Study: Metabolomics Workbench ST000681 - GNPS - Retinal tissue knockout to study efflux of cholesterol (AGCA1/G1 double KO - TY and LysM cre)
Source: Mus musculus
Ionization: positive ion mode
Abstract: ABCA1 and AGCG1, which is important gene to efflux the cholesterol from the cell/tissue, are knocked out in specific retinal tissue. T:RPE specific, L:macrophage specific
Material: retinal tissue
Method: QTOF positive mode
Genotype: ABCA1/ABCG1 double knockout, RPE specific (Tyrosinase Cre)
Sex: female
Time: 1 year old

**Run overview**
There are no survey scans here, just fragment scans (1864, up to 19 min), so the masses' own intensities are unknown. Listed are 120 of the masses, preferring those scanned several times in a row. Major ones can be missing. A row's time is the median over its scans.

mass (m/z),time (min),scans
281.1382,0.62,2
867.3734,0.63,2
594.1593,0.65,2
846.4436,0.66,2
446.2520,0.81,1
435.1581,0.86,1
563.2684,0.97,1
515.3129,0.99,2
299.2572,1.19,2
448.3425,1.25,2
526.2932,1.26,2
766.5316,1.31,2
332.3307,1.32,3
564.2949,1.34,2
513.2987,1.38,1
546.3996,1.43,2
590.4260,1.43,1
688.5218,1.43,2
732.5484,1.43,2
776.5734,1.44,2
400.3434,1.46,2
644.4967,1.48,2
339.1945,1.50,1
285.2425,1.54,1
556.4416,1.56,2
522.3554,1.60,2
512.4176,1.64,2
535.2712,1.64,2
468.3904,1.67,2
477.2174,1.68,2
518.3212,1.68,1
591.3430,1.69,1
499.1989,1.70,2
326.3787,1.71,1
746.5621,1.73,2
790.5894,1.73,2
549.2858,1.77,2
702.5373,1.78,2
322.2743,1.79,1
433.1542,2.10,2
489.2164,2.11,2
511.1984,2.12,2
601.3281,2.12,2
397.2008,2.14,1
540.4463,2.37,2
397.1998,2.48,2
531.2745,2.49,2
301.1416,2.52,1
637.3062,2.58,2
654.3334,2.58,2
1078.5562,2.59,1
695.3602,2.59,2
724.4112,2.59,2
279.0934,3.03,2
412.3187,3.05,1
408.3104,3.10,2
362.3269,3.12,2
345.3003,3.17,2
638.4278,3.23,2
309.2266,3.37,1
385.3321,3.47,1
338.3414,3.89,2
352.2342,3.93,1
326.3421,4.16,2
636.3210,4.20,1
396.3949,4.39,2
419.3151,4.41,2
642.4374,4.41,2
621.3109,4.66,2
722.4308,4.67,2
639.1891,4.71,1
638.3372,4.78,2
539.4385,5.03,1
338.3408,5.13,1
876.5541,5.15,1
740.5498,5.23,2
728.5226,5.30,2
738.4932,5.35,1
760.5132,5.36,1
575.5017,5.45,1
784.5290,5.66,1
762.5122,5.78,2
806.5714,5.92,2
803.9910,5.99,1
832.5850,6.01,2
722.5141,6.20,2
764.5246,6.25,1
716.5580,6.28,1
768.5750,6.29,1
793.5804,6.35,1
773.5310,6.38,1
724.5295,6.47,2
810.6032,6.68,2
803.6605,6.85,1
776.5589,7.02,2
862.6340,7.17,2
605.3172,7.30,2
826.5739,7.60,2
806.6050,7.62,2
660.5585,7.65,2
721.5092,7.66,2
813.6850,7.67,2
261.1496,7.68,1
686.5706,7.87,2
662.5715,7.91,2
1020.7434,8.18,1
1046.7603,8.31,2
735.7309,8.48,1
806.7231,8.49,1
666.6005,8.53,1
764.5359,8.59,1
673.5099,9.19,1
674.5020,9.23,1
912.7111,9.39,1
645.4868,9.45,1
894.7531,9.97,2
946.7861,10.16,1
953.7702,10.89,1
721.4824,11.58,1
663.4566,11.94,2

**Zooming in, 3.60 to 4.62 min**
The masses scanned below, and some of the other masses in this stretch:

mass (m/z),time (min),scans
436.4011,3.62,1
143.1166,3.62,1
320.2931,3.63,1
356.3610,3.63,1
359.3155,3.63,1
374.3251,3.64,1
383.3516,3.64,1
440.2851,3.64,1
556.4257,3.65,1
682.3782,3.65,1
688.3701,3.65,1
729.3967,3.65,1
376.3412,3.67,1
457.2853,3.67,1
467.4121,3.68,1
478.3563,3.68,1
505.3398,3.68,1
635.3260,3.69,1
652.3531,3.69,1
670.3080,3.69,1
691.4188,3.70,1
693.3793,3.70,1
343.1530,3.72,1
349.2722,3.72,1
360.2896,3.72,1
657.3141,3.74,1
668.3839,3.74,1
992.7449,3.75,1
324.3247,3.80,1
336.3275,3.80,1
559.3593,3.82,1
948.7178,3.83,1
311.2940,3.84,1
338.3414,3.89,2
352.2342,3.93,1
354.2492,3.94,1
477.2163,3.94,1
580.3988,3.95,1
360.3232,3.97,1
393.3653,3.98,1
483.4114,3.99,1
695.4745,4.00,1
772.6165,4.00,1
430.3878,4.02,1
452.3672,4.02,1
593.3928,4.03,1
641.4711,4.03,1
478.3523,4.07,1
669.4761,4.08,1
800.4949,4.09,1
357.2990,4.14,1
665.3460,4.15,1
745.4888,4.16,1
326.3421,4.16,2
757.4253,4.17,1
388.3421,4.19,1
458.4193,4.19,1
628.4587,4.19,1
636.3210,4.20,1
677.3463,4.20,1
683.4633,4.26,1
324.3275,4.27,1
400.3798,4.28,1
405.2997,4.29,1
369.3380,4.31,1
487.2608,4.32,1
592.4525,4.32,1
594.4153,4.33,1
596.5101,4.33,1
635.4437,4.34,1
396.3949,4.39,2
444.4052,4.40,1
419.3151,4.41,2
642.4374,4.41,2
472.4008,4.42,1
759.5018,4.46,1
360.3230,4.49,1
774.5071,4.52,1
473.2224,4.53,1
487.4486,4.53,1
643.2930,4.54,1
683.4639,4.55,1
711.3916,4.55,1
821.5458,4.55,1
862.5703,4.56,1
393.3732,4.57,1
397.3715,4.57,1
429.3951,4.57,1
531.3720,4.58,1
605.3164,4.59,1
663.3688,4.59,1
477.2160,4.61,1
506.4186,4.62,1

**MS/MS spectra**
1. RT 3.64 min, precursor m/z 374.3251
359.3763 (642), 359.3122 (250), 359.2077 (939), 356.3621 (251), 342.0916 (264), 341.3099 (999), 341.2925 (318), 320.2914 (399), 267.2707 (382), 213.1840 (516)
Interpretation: Losses from the precursor: 3 H2O to 320.2914.

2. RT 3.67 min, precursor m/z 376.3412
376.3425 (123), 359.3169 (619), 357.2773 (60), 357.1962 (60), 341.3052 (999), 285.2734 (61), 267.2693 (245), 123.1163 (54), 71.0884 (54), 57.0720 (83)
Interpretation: Ion C21H46NO4+, likely [M+NH4]+ of C21H42O4; structure open. This scan alone may not settle the call.
Peak assignments: 376.3425 C21H46NO4+ precursor | 359.3169 C21H43O4+ | 341.3052 C21H41O3+ | 267.2693 C18H35O+ | 123.1163 C9H15+

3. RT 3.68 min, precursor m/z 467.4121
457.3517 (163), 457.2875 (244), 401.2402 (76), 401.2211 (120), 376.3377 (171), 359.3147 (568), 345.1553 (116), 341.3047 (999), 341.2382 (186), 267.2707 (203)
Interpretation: Candidate ion formulas, none certain: C29H55O4+ 0.10.

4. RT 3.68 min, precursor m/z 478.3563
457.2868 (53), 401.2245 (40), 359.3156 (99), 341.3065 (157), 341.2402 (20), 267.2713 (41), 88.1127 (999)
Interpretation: By mass alone: 88.1127 C5H14N+. Candidate ion formulas, none certain: C25H52NO5S+ 0.24.

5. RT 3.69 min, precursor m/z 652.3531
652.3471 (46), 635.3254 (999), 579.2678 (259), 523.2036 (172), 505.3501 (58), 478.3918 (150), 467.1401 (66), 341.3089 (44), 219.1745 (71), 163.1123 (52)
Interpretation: Tentative composition C34H56NO7P2+.
Peak assignments: 652.3471 C34H56NO7P2+ precursor | 635.3254 C34H53O7P2+ | 467.1401 C22H29O7P2+ | 219.1745 C15H23O+ | 163.1123 C11H15O+

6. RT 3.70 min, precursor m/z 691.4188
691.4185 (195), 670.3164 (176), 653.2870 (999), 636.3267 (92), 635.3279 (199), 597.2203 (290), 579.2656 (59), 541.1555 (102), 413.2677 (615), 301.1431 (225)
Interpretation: Ion C40H60NaO8+, likely [M+Na]+ of C40H60O8; structure open. Much of the strong signal is not assigned to this ion.

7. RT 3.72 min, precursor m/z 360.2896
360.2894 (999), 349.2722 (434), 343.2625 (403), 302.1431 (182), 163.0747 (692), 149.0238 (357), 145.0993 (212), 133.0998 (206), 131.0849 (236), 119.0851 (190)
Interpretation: Ion formula C23H38NO2+; adduct and structure open.
Peak assignments: 360.2894 C23H38NO2+ precursor | 343.2625 C23H35O2+ | 163.0747 C10H11O2+ | 131.0849 C10H11+ | 119.0851 C9H11+

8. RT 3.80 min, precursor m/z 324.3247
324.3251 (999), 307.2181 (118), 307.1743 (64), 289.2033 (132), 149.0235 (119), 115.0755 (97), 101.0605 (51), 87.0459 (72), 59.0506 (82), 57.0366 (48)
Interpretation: By mass alone: 115.0755 C6H11O2+, 101.0605 C5H9O2+.

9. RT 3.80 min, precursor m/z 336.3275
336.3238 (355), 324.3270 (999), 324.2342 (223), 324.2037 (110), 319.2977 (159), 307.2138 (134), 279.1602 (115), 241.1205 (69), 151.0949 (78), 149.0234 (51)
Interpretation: Tentative composition C22H42NO+.
Peak assignments: 336.3238 C22H42NO+ precursor | 319.2977 C22H39O+

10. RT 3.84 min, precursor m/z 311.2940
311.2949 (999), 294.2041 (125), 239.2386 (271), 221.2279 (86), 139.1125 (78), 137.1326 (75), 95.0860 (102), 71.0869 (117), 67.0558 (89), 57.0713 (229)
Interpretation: Tentative composition C20H39O2+. This scan alone may not settle the call.

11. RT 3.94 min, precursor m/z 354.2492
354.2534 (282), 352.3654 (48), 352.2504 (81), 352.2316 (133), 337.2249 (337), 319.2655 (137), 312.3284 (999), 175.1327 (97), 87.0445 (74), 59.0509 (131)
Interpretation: Tentative composition C16H36NO7+. This spectrum alone may not be enough to confirm it. Much of the strong signal is not assigned to this ion.

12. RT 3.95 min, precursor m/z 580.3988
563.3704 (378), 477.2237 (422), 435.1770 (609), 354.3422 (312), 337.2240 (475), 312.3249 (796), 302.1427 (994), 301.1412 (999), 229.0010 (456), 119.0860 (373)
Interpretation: Losses from the precursor: NH3 to 563.3704. By mass alone: 119.0860 C9H11+.

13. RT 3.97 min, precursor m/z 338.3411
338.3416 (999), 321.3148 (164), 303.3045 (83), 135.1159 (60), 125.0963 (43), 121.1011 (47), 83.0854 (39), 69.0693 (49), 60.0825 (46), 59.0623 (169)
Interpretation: Tentative composition C22H44NO+.
Peak assignments: 338.3416 C22H44NO+ precursor | 321.3148 C22H41O+ | 303.3045 C22H39+ | 135.1159 C10H15+ | 125.0963 C8H13O+ | 121.1011 C9H13+ | 83.0854 C6H11+ | 69.0693 C5H9+

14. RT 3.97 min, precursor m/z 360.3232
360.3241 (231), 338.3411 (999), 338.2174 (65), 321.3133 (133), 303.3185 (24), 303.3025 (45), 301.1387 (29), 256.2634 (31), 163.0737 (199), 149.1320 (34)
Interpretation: Tentative composition C22H43NNaO+. Much of the strong signal is not assigned to this ion.

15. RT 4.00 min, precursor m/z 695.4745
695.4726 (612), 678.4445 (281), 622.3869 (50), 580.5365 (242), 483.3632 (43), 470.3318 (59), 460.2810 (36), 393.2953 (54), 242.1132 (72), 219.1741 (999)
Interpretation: Tentative composition C40H63N4O6+.
Peak assignments: 695.4726 C40H63N4O6+ precursor | 678.4445 C40H60N3O6+ | 622.3869 C36H52N3O6+ | 483.3632 C35H47O+ | 393.2953 C19H41N2O6+ | 242.1132 C10H16N3O4+ | 219.1741 C15H23O+

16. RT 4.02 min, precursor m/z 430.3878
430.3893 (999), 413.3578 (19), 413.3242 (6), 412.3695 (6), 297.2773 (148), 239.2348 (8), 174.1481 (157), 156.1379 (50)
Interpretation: Ion C25H52NO4+, likely [M+H]+ of C25H51NO4; structure open. Likely class: Fatty Acyls.
Possible structures for C25H51NO4 [M+H]+ (probability): 0.17 CCCCCCCCCCCCCCCC(=O)OC(C)CN(CC(C)O)CC(C)O (in silico) | 0.83 something else
Peak assignments: 430.3893 C25H52NO4+ precursor | 297.2773 C19H37O2+ | 174.1481 C9H20NO2+ | 156.1379 C9H18NO+

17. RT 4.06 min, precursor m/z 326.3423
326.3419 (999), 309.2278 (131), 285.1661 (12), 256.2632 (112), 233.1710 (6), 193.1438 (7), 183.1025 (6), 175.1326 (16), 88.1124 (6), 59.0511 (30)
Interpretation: Ion C21H44NO+, likely [M+H]+ of C21H43NO; structure open.

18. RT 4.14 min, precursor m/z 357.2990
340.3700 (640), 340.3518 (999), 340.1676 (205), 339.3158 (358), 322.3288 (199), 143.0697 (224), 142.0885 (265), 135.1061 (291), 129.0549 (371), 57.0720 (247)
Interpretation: By mass alone: 129.0549 C6H9O3+.

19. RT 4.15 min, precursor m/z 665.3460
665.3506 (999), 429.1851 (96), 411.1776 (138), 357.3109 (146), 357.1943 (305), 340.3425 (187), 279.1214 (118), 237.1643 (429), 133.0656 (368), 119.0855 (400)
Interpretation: By mass alone: 119.0855 C9H11+.

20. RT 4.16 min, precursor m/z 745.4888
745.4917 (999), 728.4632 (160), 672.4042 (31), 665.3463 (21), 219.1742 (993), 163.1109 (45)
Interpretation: [M+NH4]+ of C44H61N3O6; best candidate, uncertain: CC(C)(C)c1cc(Cn2c(=O)n(Cc3cc(C(C)(C)C)c(O)c(C(C)(C)C)c3)c(=O)n(Cc3cc(C(C)(C)C)c(O)c(C(C)(C)C)c3)c2=O)ccc1O. Likely class: Benzene and substituted derivatives.
Possible structures for C44H61N3O6 [M+NH4]+ (probability): 0.67 CC(C)(C)c1cc(Cn2c(=O)n(Cc3cc(C(C)(C)C)c(O)c(C(C)(C)C)c3)c(=O)n(Cc3cc(C(C)(C)C)c(O)c(C(C)(C)C)c3)c2=O)ccc1O | 0.33 something else
Peak assignments: 745.4917 C44H65N4O6+ precursor | 728.4632 C44H62N3O6+ | 219.1742 C15H23O+ | 163.1109 C11H15O+

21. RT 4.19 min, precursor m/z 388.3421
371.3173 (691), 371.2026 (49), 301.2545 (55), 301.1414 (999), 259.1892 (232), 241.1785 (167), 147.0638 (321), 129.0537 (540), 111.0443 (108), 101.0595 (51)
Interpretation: Ion C22H46NO4+, likely [M+NH4]+ of C22H42O4; structure open. Likely class: Fatty Acyls. This scan alone may not settle the call.
Possible structures for C22H42O4 [M+NH4]+ (probability): 0.42 Di(2-ethylhexyl) adipate, CCCCC(CC)COC(=O)CCCCC(=O)OCC(CC)CCCC | 0.22 Dioctyl adipate, CCCCCCCCOC(=O)CCCCC(=O)OCCCCCCCC | 0.36 something else
Peak assignments: 371.3173 C22H43O4+ | 259.1892 C14H27O4+ | 129.0537 C6H9O3+ | 111.0443 C6H7O2+ | 101.0595 C5H9O2+

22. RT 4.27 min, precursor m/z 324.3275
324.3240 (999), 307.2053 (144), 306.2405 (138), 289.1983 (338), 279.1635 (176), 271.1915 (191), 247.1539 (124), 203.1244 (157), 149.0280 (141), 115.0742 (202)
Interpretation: Tentative composition C21H42NO+. This spectrum alone may not be enough to confirm it. Much of the strong signal is not assigned to this ion.

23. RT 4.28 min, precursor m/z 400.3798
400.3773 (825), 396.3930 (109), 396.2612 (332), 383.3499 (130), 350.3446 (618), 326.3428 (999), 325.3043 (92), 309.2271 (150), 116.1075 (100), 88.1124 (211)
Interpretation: Ion formula C24H50NO3+; adduct and structure open. Likely class: Fatty Acyls.
Peak assignments: 400.3773 C24H50NO3+ precursor | 383.3499 C24H47O3+ | 326.3428 C21H44NO+ | 116.1075 C6H14NO+ | 88.1124 C5H14N+

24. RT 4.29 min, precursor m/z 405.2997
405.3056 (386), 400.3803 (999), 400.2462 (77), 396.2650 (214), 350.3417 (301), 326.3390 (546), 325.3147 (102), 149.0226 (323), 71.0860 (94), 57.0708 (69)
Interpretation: Tentative composition C25H41O4+. This scan alone may not settle the call. Much of the strong signal is not assigned to this ion.

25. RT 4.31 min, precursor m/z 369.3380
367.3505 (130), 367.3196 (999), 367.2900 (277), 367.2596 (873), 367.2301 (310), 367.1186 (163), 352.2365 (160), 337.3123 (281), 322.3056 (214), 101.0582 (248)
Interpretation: No annotation.

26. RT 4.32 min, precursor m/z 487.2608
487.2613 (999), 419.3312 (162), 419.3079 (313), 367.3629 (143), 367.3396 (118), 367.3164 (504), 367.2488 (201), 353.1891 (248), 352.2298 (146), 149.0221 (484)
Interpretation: Unassigned.

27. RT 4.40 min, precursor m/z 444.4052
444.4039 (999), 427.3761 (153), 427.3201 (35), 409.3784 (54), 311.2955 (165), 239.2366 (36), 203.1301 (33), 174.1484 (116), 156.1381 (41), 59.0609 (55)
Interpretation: Tentative composition C26H54NO4+. Likely class: Fatty Acyls.
Peak assignments: 444.4039 C26H54NO4+ precursor | 427.3761 C26H51O4+ | 311.2955 C20H39O2+ | 239.2366 C16H31O+ | 174.1484 C9H20NO2+ | 156.1381 C9H18NO+

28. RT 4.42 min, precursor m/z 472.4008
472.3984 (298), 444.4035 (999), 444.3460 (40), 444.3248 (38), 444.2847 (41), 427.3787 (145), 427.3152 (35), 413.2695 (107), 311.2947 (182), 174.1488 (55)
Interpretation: Tentative composition C27H54NO5+.
Peak assignments: 472.3984 C27H54NO5+ precursor | 444.4035 C26H54NO4+ | 427.3787 C26H51O4+ | 311.2947 C20H39O2+ | 174.1488 C9H20NO2+

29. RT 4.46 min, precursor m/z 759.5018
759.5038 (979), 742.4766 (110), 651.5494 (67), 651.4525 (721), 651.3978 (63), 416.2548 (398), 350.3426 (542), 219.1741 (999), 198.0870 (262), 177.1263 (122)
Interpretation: Not annotated.

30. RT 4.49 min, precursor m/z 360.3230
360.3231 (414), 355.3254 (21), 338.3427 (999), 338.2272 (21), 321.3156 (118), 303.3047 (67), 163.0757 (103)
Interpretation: Tentative composition C22H43NNaO+. Much of the strong signal is not assigned to this ion.

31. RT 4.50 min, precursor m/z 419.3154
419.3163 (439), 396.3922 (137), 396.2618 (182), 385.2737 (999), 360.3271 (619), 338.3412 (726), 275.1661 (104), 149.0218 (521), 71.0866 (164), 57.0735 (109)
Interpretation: Tentative composition C26H43O4+. Much of the strong signal is not assigned to this ion.

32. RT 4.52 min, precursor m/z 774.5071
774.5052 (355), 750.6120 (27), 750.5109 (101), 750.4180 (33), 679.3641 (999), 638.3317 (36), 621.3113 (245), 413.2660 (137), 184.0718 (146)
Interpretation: Tentative composition C44H73NO8P+. Much of the strong signal is not assigned to this ion.

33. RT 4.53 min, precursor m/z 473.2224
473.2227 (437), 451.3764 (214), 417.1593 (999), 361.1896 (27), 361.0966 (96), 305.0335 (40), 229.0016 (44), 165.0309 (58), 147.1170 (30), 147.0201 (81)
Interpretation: Losses from the precursor: C4H8 to 417.1593. Candidate ion formulas, none certain: C23H39O6P2+ 0.21.

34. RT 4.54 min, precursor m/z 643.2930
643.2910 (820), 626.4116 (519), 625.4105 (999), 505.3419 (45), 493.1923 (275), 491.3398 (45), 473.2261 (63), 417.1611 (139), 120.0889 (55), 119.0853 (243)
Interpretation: Tentative composition C33H50NaO7P2+. This scan alone may not settle the call.

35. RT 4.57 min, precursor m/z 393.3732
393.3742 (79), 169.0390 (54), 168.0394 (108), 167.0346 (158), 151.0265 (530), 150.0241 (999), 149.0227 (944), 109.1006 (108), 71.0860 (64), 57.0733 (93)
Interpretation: Tentative composition C26H49O2+. Another ion of the same compound would help confirm this. Much of the strong signal is not assigned to this ion.

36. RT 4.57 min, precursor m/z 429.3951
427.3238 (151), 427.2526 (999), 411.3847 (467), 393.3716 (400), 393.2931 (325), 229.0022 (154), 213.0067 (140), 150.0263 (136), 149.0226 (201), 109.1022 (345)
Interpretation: Ion C26H53O4+, likely [M+H]+ of C26H52O4; structure open. Much of the strong signal is not assigned to this ion.

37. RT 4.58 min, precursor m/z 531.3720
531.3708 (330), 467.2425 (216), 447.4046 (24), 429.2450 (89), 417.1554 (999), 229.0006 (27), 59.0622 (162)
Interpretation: Tentative composition C31H52N2O3P+. Another ion of the same compound would help confirm this. Much of the strong signal is not assigned to this ion.

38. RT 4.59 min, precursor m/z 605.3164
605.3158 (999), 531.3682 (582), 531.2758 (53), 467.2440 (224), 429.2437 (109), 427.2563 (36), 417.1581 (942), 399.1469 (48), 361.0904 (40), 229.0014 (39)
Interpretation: Ion C33H51O6P2+, likely [M+H]+ of C33H50O6P2; structure open. This scan alone may not settle the call.
Possible structures for C33H50O6P2 [M+H]+ (probability): 0.24 Bis (2,4-di-tert-butylphenyl) pentaerythritol diphosphite, CC(C)(C)c1ccc(OP2OCC3(CO2)COP(Oc2ccc(C(C)(C)C)cc2C(C)(C)C)OC3)c(C(C)(C)C)c1 | 0.05 CC(C)(C)c1cccc(C(C)(C)C)c1OP1OCC2(CO1)COP(Oc1c(C(C)(C)C)cccc1C(C)(C)C)OC2 | 0.03 CC(C)Cc1ccc(OP2OCC3(COP(Oc4ccc(C(C)(C)C)cc4CC(C)C)OC3)CO2)c(C(C)(C)C)c1 | 0.68 something else
Peak assignments: 605.3158 C33H51O6P2+ precursor | 531.2758 C30H45O4P2+ | 417.1581 C19H31O6P2+ | 399.1469 C19H29O5P2+ | 229.0014 C5H11O6P2+

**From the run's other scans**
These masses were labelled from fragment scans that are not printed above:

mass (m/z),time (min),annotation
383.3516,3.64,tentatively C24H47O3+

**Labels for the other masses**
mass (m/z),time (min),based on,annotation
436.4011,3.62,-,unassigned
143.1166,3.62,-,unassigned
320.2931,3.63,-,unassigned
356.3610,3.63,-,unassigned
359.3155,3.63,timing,probably [M+H]+ of the molecule that gives 376.3412 (C21H42O4)
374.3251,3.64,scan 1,unassigned
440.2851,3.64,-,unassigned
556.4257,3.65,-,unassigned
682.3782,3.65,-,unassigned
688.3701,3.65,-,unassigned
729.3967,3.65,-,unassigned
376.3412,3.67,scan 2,probably C21H42O4 [M+NH4]+
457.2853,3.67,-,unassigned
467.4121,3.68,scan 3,unassigned
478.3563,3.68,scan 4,unassigned
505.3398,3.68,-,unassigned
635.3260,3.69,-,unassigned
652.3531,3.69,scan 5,tentatively C34H56NO7P2+
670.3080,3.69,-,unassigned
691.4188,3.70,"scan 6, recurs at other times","probably C40H60O8 [M+Na]+ (the spectrum may be mixed) (perhaps background, or a peak's tail)"
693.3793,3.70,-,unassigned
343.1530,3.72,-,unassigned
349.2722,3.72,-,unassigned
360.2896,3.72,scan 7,C23H38NO2+
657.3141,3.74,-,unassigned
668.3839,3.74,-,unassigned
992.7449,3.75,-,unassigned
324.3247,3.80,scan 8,unassigned
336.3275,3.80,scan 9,tentatively C22H42NO+
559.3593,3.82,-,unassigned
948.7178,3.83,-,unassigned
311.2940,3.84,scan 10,tentatively C20H39O2+
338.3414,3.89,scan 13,tentatively C22H44NO+
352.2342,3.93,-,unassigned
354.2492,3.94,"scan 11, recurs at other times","tentatively C16H36NO7+ (the spectrum may be mixed) (perhaps background, or a peak's tail)"
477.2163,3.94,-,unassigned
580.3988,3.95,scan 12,unassigned
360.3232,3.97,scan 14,tentatively C22H43NNaO+ (the spectrum may be mixed)
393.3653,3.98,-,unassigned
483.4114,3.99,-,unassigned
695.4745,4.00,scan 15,tentatively C40H63N4O6+
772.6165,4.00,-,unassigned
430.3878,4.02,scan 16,probably C25H51NO4 [M+H]+
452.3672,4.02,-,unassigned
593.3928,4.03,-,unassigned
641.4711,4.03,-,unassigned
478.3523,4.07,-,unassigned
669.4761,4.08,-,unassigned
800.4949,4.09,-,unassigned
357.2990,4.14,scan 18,unassigned
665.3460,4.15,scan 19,unassigned
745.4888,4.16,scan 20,"tentatively CC(C)(C)c1cc(Cn2c(=O)n(Cc3cc(C(C)(C)C)c(O)c(C(C)(C)C)c3)c(=O)n(Cc3cc(C(C)(C)C)c(O)c(C(C)(C)C)c3)c2=O)ccc1O, C44H61N3O6 [M+NH4]+, usually a lab contaminant"
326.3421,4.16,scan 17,probably C21H43NO [M+H]+
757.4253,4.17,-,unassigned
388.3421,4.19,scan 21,probably C22H42O4 [M+NH4]+
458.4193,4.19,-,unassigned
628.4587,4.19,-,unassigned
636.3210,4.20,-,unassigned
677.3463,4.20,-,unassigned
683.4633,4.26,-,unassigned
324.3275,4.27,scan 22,tentatively C21H42NO+ (the spectrum may be mixed)
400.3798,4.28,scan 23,C24H50NO3+
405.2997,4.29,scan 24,tentatively C25H41O4+ (the spectrum may be mixed)
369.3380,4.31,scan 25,unassigned
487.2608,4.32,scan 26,unassigned
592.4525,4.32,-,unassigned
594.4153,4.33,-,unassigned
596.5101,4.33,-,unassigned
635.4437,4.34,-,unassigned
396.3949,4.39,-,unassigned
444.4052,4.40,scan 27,tentatively C26H54NO4+
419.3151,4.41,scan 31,tentatively C26H43O4+ (the spectrum may be mixed)
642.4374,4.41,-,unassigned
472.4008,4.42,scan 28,tentatively C27H54NO5+
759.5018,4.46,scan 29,unassigned
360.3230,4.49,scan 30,tentatively C22H43NNaO+ (the spectrum may be mixed)
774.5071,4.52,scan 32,tentatively C44H73NO8P+ (the spectrum may be mixed)
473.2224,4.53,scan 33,unassigned
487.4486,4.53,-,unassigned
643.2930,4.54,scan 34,tentatively C33H50NaO7P2+
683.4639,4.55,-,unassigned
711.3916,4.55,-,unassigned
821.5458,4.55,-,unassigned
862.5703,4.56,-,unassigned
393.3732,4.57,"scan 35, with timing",probably [M+H-2H2O]+ of the molecule that gives 429.3951 (C26H52O4)
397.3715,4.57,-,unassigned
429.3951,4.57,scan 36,probably C26H52O4 [M+H]+ (the spectrum may be mixed)
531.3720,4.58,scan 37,tentatively C31H52N2O3P+ (the spectrum may be mixed)
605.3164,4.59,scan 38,probably C33H50O6P2 [M+H]+
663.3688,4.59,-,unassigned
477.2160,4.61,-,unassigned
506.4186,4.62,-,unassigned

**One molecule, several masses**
- At 3.67 min, 2 masses probably come from one molecule, C21H42O4: 376.3412 [M+NH4]+ and 359.3155 [M+H]+.
- At 4.57 min, 2 masses probably come from one molecule, C26H52O4: 429.3951 [M+H]+ and 393.3732 [M+H-2H2O]+.